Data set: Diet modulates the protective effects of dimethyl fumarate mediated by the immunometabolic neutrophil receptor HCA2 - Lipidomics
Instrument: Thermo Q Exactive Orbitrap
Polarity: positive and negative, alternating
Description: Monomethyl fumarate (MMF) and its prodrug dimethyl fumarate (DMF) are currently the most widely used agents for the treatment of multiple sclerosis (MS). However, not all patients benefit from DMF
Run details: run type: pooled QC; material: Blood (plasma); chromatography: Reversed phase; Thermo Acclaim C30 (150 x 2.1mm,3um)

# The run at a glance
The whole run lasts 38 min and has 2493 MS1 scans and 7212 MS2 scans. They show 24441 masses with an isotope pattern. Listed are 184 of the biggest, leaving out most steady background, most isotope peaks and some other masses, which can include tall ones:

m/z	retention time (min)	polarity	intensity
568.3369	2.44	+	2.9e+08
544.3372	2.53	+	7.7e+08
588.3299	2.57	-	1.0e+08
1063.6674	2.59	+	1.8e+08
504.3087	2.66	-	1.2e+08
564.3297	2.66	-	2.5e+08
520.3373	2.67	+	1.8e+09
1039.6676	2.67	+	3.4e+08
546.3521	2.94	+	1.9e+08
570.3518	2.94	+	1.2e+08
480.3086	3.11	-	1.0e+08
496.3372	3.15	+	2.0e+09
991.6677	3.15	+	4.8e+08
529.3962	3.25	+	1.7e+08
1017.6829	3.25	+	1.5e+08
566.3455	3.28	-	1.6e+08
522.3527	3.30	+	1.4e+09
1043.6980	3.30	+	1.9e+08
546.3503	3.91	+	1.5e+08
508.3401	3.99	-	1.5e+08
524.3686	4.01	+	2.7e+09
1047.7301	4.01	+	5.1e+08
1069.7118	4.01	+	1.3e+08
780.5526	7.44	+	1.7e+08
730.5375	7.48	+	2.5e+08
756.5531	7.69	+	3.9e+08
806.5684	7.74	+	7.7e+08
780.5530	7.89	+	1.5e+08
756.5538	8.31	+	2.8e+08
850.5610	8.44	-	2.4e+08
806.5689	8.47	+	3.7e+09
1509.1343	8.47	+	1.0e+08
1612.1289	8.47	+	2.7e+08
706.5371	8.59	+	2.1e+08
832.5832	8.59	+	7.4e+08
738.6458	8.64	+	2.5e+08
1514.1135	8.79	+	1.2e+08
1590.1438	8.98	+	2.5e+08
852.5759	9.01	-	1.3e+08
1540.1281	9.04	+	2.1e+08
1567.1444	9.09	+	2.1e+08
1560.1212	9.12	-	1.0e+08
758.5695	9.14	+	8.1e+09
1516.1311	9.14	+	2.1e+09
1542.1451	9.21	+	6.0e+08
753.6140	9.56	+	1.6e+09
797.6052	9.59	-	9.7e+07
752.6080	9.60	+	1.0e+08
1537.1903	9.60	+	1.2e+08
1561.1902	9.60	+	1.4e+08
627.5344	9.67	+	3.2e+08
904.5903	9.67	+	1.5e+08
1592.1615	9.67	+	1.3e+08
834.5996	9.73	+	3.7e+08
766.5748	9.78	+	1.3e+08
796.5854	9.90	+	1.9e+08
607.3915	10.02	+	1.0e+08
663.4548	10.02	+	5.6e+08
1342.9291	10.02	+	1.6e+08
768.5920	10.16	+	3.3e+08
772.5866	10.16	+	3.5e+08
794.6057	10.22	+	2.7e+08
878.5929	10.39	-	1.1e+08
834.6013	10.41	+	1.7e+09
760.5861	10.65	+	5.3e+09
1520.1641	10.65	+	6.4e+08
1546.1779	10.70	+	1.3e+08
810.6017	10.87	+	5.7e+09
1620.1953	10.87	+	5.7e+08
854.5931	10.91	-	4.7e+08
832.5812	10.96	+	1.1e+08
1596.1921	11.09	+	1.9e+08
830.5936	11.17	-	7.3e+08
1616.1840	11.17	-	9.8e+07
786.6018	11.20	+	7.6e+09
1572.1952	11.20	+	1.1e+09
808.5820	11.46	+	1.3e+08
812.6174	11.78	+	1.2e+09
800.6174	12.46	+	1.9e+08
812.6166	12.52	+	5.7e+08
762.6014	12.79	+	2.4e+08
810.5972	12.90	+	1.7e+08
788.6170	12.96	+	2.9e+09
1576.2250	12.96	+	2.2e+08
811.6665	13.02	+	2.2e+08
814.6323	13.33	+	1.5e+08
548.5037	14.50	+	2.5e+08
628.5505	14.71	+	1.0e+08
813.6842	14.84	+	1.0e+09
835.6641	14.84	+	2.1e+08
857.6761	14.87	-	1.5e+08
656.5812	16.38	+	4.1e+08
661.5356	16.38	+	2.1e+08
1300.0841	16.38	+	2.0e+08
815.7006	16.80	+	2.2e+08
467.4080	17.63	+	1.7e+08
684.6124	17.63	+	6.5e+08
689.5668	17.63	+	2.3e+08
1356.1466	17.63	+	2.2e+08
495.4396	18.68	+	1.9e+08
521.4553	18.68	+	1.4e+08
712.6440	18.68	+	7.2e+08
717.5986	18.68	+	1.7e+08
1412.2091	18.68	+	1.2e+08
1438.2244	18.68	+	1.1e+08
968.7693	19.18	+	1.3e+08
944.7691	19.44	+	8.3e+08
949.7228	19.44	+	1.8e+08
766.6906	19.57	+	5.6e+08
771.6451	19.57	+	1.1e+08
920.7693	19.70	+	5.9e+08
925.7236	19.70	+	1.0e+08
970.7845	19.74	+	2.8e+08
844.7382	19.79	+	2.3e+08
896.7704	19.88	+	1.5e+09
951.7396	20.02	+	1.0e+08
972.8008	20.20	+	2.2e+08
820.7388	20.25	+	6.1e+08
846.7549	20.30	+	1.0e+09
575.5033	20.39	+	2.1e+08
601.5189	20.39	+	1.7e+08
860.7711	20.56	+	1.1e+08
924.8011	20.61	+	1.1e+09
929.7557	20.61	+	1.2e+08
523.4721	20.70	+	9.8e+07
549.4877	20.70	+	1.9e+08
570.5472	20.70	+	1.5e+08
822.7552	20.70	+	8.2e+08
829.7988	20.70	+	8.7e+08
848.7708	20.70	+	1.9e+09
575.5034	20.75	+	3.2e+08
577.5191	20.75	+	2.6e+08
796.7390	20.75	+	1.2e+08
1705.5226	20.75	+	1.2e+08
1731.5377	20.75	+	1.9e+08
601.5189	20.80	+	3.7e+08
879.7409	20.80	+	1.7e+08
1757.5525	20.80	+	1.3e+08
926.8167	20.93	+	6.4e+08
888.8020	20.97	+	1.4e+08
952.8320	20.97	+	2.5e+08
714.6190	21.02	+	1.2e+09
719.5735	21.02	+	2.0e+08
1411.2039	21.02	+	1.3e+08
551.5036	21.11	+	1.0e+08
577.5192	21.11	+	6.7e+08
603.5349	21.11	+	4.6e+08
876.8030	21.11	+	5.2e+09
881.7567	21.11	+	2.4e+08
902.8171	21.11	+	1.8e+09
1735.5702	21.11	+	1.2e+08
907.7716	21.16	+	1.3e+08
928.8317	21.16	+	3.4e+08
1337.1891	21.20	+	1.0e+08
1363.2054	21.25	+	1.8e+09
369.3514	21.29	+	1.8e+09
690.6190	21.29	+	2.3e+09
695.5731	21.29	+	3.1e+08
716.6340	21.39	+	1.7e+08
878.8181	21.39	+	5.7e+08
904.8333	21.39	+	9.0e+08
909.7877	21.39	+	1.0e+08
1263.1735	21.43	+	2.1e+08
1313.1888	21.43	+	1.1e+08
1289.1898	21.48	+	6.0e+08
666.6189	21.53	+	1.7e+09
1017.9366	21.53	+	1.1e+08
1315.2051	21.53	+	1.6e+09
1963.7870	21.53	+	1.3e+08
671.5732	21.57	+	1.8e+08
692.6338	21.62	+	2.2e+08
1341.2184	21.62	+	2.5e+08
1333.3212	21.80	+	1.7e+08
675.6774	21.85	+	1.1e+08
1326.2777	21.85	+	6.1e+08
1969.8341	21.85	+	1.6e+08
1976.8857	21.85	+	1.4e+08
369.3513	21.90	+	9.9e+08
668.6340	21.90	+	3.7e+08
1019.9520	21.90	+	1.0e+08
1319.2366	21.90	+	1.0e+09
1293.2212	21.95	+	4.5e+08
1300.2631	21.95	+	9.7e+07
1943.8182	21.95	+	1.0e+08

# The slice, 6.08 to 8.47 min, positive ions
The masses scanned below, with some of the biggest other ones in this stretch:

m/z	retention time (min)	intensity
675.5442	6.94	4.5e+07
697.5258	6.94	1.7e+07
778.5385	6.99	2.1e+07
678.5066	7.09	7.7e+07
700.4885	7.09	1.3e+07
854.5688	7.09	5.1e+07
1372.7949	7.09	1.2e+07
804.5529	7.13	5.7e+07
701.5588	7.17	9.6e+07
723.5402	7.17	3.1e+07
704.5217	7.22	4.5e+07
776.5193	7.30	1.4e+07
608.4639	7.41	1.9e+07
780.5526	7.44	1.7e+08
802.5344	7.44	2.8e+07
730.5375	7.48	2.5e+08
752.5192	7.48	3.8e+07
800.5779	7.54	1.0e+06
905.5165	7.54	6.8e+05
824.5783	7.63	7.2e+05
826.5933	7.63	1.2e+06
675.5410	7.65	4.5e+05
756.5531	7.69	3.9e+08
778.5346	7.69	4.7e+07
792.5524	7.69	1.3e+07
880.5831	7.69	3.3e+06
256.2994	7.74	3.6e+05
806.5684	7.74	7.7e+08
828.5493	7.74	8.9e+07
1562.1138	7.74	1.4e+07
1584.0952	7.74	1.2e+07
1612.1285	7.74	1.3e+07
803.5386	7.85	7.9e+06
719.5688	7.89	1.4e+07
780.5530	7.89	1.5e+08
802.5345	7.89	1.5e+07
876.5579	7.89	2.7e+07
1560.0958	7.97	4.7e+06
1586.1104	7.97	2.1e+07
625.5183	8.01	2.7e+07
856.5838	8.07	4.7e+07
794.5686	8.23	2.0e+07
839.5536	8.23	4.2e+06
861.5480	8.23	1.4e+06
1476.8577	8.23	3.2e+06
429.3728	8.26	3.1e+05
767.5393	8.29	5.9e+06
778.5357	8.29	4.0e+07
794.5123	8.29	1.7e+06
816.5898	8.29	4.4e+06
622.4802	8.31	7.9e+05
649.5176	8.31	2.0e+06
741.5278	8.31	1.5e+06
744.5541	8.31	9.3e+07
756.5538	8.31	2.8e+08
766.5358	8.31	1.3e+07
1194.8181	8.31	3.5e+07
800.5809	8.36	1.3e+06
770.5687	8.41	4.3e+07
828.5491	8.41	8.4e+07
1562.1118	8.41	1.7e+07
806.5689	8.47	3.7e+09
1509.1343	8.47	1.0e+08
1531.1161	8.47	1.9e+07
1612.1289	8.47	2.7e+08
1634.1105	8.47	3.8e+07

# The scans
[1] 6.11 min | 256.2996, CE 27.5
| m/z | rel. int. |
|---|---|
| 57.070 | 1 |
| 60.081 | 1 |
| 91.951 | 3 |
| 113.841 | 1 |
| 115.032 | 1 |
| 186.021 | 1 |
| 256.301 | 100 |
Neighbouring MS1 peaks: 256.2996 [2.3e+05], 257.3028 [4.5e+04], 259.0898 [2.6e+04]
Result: Best ion formula, uncertain: C17H38N+.

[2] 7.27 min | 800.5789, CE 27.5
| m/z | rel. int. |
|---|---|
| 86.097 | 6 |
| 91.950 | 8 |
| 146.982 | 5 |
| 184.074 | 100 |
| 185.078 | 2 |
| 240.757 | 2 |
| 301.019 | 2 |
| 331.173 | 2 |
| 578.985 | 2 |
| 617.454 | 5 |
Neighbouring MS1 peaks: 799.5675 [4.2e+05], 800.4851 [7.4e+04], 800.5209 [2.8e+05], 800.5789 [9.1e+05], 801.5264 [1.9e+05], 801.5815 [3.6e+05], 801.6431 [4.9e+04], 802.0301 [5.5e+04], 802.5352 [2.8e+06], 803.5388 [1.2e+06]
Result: Probably PC 36:3;O, C44H82NO9P, as [M+H]+. Confidence 0.73.
Peak formulas, by exact mass:
86.097 C5H12N+
184.074 C5H15NO4P+
617.454 C34H66O7P+

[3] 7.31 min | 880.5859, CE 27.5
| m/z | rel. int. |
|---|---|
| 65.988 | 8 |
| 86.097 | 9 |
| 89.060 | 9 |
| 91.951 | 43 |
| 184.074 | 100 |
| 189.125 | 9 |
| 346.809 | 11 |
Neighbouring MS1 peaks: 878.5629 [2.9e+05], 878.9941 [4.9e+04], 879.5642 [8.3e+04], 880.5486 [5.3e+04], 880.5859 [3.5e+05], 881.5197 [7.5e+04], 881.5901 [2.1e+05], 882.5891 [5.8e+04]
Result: phosphatidylcholine; PC 44:11; C52H82NO8P; [M+H]+. Only the total of carbons and double bonds is known.
Peak formulas, by exact mass:
86.097 C5H12N+
184.074 C5H15NO4P+

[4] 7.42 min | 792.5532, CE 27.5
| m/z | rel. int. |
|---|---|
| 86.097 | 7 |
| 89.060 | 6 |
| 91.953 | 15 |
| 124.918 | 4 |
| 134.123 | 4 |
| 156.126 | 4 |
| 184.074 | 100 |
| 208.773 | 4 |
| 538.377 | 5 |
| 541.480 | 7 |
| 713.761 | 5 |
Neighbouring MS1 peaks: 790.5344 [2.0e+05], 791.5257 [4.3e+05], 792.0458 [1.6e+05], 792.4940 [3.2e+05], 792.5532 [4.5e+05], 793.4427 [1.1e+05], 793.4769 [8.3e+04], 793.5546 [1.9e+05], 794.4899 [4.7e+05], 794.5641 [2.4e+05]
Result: Ion formula C45H79NO8P+; adduct and structure open. Confidence 0.97. Likely class: Glycerophospholipids. This scan alone may not settle the call.
Peak formulas, by exact mass:
86.097 C5H12N+
184.074 C5H15NO4P+

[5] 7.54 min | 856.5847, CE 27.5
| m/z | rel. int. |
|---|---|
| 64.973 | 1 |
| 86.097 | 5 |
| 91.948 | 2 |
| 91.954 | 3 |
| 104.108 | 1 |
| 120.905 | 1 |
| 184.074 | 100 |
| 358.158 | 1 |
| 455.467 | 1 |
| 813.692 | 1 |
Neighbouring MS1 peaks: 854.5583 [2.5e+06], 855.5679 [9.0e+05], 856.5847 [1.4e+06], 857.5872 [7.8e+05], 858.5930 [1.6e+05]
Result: Fragments are those of a phosphatidylcholine. Mass fits PC 42:9, C50H82NO8P, as [M+H]+. Sum composition; the individual chains are not resolved.
Peak formulas, by exact mass:
86.097 C5H12N+
184.074 C5H15NO4P+

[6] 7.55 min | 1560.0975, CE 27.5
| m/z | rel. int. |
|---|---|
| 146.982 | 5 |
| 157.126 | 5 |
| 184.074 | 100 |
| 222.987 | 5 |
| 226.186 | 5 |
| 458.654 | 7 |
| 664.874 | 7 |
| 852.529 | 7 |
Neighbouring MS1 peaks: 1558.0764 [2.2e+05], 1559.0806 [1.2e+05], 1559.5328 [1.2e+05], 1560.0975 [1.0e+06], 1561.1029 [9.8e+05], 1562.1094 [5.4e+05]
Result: Probably PC 36:5, C44H78NO8P, as [2M+H]+. This ion alone may not settle the call. Confidence 0.89.
Peak formulas, by exact mass:
184.074 C5H15NO4P+

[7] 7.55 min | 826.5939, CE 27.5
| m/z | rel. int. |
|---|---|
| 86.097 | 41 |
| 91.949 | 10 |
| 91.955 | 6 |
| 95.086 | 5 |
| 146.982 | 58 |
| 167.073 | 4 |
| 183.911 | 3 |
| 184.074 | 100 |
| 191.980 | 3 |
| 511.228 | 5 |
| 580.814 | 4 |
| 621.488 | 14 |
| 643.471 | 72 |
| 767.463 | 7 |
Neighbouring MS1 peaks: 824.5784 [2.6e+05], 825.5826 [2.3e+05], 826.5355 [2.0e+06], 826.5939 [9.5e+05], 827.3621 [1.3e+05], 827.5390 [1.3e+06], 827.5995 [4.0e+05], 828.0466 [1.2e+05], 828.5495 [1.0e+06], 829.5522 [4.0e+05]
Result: Probably PC 38:4;O, C46H84NO9P, as [M+H]+. Confidence 0.76. The spectrum may be mixed.
Peak formulas, by exact mass:
86.097 C5H12N+
95.086 C7H11+
184.074 C5H15NO4P+
621.488 C34H70O7P+
643.471 C36H68O7P+

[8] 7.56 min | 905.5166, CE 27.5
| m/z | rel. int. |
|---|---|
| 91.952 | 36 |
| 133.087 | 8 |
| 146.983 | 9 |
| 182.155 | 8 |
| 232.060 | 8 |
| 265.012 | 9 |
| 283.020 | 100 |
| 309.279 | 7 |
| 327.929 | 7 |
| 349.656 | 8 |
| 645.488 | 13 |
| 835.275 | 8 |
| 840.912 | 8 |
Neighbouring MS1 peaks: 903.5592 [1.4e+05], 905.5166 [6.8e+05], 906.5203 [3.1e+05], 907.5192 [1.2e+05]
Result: Ion C47H79NaO13P+, likely [M+Na]+ of C47H79O13P; structure open. Confidence 0.83. Likely class: Glycerophospholipids.
Peak formulas, by exact mass:
146.983 C2H5NaO4P+
283.020 C6H13NaO9P+

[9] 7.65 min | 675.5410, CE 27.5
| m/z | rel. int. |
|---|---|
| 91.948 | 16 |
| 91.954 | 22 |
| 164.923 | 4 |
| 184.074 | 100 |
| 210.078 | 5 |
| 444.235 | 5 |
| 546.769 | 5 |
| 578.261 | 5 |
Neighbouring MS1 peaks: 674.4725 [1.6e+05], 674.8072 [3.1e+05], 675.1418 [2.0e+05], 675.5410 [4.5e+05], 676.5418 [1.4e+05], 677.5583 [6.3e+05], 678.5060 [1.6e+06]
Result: SM 32:1;O2, C37H75N2O6P, [M+H]+; sphingomyelin by its class-specific fragments. Sum composition; the individual chains are not resolved.
Peak formulas, by exact mass:
184.074 C5H15NO4P+

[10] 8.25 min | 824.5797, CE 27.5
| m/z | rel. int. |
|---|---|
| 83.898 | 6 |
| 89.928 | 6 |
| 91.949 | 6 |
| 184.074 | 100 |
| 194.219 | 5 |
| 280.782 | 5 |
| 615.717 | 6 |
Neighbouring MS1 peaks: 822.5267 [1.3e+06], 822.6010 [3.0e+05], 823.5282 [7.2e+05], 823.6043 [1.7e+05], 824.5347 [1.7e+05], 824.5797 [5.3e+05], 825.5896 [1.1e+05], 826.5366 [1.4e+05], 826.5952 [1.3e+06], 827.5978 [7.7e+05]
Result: Ion C46H83NO9P+, likely [M+H]+ of C46H82NO9P; structure open. Confidence 0.80.
Peak formulas, by exact mass:
184.074 C5H15NO4P+

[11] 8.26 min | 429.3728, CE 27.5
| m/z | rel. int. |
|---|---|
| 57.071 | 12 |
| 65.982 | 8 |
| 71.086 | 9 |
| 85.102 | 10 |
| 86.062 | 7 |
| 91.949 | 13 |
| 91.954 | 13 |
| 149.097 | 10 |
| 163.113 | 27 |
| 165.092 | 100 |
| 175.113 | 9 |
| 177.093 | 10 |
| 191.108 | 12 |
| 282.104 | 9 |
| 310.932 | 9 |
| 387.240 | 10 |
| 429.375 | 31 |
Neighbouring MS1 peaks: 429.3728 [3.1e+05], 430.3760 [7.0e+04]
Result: Best ion formula, uncertain: C29H49O2+. Confidence 0.90.
Peak formulas, by exact mass:
57.071 C4H9+
71.086 C5H11+
85.102 C6H13+
149.097 C10H13O+
163.113 C11H15O+
165.092 C10H13O2+
175.113 C12H15O+
177.093 C11H13O2+
191.108 C12H15O2+
429.375 C29H49O2+ (precursor)

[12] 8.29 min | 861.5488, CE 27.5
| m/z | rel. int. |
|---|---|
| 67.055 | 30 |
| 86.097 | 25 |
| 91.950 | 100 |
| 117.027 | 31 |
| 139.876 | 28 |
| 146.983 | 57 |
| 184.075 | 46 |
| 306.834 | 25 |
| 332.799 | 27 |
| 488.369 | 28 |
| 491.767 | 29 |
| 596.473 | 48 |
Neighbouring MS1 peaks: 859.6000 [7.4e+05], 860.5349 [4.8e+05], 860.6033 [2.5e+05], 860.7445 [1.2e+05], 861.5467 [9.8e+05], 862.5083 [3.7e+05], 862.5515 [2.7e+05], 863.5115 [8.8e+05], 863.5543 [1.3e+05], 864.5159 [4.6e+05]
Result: Low-mass fragments fit 86.097 C5H12N+, 67.055 C5H7+.

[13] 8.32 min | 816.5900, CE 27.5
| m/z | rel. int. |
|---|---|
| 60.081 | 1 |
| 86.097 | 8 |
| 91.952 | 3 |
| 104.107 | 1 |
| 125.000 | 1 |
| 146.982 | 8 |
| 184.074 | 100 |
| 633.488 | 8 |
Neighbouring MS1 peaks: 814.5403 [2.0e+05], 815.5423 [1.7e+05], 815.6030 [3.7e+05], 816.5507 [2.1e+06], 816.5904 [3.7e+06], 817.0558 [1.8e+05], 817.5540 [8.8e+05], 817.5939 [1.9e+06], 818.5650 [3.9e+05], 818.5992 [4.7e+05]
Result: Best ion formula, uncertain: C46H84NNaO7P+. Confidence 0.57. Likely class: Glycerophospholipids.
Peak formulas, by exact mass:
86.097 C5H12N+
146.982 C2H5NaO4P+

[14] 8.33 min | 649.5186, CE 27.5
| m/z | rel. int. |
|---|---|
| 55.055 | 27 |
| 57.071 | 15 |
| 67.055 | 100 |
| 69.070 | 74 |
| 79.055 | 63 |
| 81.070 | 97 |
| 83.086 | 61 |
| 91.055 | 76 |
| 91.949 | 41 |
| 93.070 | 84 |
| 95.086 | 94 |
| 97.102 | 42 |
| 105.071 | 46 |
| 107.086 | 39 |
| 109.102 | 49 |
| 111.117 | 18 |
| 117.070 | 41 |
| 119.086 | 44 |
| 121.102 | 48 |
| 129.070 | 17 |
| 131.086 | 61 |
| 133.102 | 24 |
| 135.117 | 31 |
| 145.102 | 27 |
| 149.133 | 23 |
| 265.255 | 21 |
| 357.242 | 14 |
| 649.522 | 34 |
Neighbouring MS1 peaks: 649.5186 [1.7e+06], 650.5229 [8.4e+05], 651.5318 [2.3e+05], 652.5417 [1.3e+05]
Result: Ion C43H69O4+, likely [M+H-H2O]+ of C43H70O5; structure open. Confidence 0.87. Likely class: Glycerolipids.
Peak formulas, by exact mass:
55.055 C4H7+
57.071 C4H9+
67.055 C5H7+
69.070 C5H9+
79.055 C6H7+
81.070 C6H9+
83.086 C6H11+
91.055 C7H7+
93.070 C7H9+
95.086 C7H11+
97.102 C7H13+
105.071 C8H9+
107.086 C8H11+
109.102 C8H13+
111.117 C8H15+
117.070 C9H9+
119.086 C9H11+
121.102 C9H13+
129.070 C10H9+
131.086 C10H11+
133.102 C10H13+
135.117 C10H15+
145.102 C11H13+
149.133 C11H17+
265.255 C18H33O+
357.242 C23H33O3+
649.522 C43H69O4+ (precursor)

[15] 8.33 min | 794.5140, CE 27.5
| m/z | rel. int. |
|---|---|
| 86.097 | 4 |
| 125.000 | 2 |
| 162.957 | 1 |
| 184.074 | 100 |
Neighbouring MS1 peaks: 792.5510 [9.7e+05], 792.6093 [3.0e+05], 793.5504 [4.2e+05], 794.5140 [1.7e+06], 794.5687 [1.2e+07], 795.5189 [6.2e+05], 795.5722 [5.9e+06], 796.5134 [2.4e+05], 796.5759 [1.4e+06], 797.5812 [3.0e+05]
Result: Probably PC 34:3, C42H78NO8P, as [M+K]+. This ion alone may not settle the call. Confidence 0.83. The spectrum may be mixed.
Peak formulas, by exact mass:
86.097 C5H12N+

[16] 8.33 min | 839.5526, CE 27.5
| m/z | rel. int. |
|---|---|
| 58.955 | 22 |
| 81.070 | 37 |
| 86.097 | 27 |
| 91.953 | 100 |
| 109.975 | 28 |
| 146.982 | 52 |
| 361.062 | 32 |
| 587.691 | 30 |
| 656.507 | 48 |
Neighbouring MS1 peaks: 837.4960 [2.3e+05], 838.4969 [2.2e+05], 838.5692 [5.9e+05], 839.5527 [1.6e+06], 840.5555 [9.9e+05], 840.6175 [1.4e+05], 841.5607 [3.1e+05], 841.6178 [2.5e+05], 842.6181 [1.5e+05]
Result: Low-mass fragments fit 86.097 C5H12N+, 81.070 C6H9+. Commonly read as 86.097 (leucine or isoleucine immonium), though other structures fit.

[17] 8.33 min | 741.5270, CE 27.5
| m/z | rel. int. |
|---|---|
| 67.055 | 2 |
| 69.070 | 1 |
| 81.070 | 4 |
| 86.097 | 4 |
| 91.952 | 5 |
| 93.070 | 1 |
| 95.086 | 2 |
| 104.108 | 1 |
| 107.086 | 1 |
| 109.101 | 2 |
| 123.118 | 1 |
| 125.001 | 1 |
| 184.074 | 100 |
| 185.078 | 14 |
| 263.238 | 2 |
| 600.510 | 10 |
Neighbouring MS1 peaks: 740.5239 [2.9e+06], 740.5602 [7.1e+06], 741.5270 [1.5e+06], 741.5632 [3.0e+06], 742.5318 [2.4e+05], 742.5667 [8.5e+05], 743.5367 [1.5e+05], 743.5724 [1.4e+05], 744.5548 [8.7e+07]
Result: Ion formula C41H75NO8P+; adduct and structure open. Confidence 0.98. Likely class: Glycerophospholipids. The selected precursor is its M+1 isotope peak. The spectrum may be mixed.

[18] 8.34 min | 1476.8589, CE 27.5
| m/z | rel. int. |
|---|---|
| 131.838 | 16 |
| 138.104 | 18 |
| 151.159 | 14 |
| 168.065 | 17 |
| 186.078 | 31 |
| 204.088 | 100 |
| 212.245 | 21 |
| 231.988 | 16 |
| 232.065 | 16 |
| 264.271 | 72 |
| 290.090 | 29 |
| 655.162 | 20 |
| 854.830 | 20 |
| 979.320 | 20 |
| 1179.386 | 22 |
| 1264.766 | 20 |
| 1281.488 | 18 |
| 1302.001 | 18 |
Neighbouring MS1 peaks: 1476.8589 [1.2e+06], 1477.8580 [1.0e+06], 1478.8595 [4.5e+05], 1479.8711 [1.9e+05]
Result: Ion C73H126N3O27+, likely [M+H]+ of C73H125N3O27; structure open. This scan alone may not settle the call. Confidence 0.78.
Peak formulas, by exact mass:
168.065 C8H10NO3+
186.078 C8H12NO4+
204.088 C8H14NO5+
232.065 C15H8N2O+•
264.271 C18H34N+
979.320 C41H57NO26+•

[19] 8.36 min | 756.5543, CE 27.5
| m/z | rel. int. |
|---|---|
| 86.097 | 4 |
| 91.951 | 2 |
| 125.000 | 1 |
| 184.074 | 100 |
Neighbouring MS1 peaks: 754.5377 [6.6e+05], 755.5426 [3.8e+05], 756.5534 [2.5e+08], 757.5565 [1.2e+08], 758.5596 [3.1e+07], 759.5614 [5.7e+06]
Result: Appears at about the same time as scan 15, and the two masses fit one molecule, C42H78NO8P, as [M+K]+ there and [M+H]+ here. So this ion is probably C42H79NO8P+.
Peak formulas, by exact mass:
184.074 C5H15NO4P+

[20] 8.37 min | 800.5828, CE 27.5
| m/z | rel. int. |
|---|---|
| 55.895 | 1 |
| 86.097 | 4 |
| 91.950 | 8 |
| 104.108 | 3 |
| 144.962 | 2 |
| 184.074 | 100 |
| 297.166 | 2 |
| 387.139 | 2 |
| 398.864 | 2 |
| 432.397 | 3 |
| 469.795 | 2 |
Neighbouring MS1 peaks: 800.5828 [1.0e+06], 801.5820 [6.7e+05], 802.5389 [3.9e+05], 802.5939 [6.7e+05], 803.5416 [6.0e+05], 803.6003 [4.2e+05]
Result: Probably PC 36:3;O, C44H82NO9P, as [M+H]+. Confidence 0.73.
Peak formulas, by exact mass:
184.074 C5H15NO4P+

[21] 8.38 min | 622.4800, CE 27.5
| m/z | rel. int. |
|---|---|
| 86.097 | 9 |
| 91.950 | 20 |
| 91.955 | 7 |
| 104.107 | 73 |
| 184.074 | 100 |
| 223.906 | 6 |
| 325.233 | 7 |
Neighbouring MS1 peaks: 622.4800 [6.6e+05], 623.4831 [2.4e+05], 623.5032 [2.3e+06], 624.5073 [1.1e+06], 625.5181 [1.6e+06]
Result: Probably PC O-25:0, C33H68NO7P, as [M+H]+. Confidence 0.78.
Peak formulas, by exact mass:
86.097 C5H12N+
104.107 C5H14NO+
184.074 C5H15NO4P+

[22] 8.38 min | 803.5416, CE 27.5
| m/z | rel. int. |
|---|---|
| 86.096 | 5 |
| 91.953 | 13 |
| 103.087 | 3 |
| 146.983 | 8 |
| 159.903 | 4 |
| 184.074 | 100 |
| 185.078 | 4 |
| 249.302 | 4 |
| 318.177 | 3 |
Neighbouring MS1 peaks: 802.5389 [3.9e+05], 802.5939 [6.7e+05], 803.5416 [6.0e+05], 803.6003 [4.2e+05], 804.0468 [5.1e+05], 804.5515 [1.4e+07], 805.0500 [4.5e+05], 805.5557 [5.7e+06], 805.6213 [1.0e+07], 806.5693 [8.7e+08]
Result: Best ion formula, uncertain: C44H78NNaO8P+. The selected precursor is its M+1 isotope peak. Confidence 0.72.

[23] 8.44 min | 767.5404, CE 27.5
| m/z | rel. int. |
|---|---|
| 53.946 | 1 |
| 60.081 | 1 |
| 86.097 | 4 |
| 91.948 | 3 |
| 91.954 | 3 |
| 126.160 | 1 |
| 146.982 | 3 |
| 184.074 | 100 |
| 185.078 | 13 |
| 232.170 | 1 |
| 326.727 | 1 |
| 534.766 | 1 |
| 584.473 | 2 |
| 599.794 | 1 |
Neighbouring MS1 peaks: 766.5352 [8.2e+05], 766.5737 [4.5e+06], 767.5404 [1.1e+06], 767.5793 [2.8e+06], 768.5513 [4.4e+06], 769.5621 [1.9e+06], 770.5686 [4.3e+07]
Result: Ion formula C41H78NNaO8P+; adduct and structure open. Confidence 0.92. Likely class: Glycerophospholipids. The selected precursor is its M+1 isotope peak. The spectrum may be mixed.

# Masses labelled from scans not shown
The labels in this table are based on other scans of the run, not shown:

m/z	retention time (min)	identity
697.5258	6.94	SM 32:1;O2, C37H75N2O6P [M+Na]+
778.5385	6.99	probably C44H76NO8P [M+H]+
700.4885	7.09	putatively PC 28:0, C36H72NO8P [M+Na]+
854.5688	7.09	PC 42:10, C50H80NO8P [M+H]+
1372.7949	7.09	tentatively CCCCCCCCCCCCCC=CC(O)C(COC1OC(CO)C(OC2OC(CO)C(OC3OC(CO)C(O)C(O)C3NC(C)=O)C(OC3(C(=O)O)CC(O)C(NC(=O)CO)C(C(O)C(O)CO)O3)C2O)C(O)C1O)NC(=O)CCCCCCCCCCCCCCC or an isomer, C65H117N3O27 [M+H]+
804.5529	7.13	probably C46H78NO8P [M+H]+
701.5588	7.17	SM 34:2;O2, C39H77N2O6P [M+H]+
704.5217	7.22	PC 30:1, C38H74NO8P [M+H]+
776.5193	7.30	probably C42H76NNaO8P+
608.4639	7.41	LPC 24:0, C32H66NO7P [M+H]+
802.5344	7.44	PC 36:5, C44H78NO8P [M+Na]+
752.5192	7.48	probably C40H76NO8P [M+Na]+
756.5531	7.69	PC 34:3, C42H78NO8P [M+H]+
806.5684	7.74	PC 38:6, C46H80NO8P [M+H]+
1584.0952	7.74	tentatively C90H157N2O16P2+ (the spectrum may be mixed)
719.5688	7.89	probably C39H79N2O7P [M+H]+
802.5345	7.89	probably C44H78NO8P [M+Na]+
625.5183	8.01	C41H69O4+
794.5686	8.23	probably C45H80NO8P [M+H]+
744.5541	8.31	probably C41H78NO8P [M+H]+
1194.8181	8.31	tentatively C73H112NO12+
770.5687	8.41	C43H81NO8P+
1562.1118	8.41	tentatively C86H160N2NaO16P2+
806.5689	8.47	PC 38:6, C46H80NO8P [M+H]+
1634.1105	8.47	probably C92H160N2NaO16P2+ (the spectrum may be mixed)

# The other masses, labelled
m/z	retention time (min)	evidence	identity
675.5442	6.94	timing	probably [M+H]+ of the molecule that gives 697.5258 (SM 32:1;O2)
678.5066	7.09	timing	probably [M+H]+ of the molecule that gives 700.4885 (putatively PC 28:0)
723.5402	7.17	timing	probably [M+Na]+ of the molecule that gives 701.5588 (SM 34:2;O2)
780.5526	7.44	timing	probably [M+H]+ of the molecule that gives 802.5344 (PC 36:5)
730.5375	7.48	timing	probably [M+H]+ of the molecule that gives 752.5192 (C40H76NO8P)
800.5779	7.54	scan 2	likely PC 36:3;O, C44H82NO9P [M+H]+
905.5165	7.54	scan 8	probably C47H79O13P [M+Na]+
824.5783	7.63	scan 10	probably C46H82NO9P [M+H]+
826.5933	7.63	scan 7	likely PC 38:4;O, C46H84NO9P [M+H]+ (the spectrum may be mixed)
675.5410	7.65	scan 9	SM 32:1;O2, C37H75N2O6P [M+H]+
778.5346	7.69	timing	probably [M+Na]+ of the molecule that gives 756.5531 (PC 34:3)
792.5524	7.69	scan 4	probably C45H79NO8P+
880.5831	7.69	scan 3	PC 44:11, C52H82NO8P [M+H]+
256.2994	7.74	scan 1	tentatively C17H38N+
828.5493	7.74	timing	probably [M+Na]+ of the molecule that gives 806.5684 (PC 38:6)
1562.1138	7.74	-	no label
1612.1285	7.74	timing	probably [2M+H]+ of the molecule that gives 806.5684 (PC 38:6)
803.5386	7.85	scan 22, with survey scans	probably an isotope peak of 802.5345
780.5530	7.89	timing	probably [M+H]+ of the molecule that gives 1560.0958 (likely PC 36:5)
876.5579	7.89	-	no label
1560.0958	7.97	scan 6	likely PC 36:5, C44H78NO8P [2M+H]+
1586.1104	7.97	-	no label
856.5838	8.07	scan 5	PC 42:9, C50H82NO8P [M+H]+
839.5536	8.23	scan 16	no label
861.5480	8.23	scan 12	no label
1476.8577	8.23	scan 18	probably C73H125N3O27 [M+H]+
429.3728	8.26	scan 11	tentatively C29H49O2+
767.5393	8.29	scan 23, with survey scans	probably an isotope peak of 766.5358
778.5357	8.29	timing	probably [M+Na]+ of the molecule that gives 794.5123 (likely PC 34:3)
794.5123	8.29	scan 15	likely PC 34:3, C42H78NO8P [M+K]+ (the spectrum may be mixed)
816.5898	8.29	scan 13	tentatively C46H84NNaO7P+
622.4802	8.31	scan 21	likely PC O-25:0, C33H68NO7P [M+H]+
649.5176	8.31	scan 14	probably C43H70O5 [M+H-H2O]+
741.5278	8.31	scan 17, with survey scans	probably an isotope peak of 740.5229
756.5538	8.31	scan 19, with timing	probably [M+H]+ of the molecule that gives 794.5123 (likely PC 34:3)
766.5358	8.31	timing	probably [M+Na]+ of the molecule that gives 744.5541 (C41H78NO8P)
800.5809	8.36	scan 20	likely PC 36:3;O, C44H82NO9P [M+H]+
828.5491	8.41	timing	probably [M+Na]+ of the molecule that gives 806.5689 (PC 38:6)
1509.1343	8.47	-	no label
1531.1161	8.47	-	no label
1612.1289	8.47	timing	probably [2M+H]+ of the molecule that gives 806.5689 (PC 38:6)

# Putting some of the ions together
- At 6.94 min, 2 masses probably come from one molecule, SM 32:1;O2 (C37H75N2O6P): 697.5258 [M+Na]+ and 675.5442 [M+H]+.
- At 7.09 min, 2 masses probably come from one molecule, putatively PC 28:0 (C36H72NO8P): 700.4885 [M+Na]+ and 678.5066 [M+H]+.
- At 7.17 min, 2 masses probably come from one molecule, SM 34:2;O2 (C39H77N2O6P): 701.5588 [M+H]+ and 723.5402 [M+Na]+.
- At 7.44 min, 2 masses probably come from one molecule, PC 36:5 (C44H78NO8P): 802.5344 [M+Na]+ and 780.5526 [M+H]+.
- At 7.48 min, 2 masses probably come from one molecule, C40H76NO8P: 752.5192 [M+Na]+ and 730.5375 [M+H]+.
- At 7.69 min, 2 masses probably come from one molecule, PC 34:3 (C42H78NO8P): 756.5531 [M+H]+ and 778.5346 [M+Na]+.
- At 7.74 min, 3 masses probably come from one molecule, PC 38:6 (C46H80NO8P): 806.5684 [M+H]+, 828.5493 [M+Na]+ and 1612.1285 [2M+H]+.
- At 7.97 min, 2 masses probably come from one molecule, likely PC 36:5 (C44H78NO8P): 1560.0958 [2M+H]+ and 780.5530 [M+H]+.
- At 8.29 min, 3 masses probably come from one molecule, likely PC 34:3 (C42H78NO8P): 794.5123 [M+K]+, 756.5538 [M+H]+ and 778.5357 [M+Na]+.
- At 8.31 min, 2 masses probably come from one molecule, C41H78NO8P: 744.5541 [M+H]+ and 766.5358 [M+Na]+.
- At 8.47 min, 3 masses probably come from one molecule, PC 38:6 (C46H80NO8P): 806.5689 [M+H]+, 828.5491 [M+Na]+ and 1612.1289 [2M+H]+.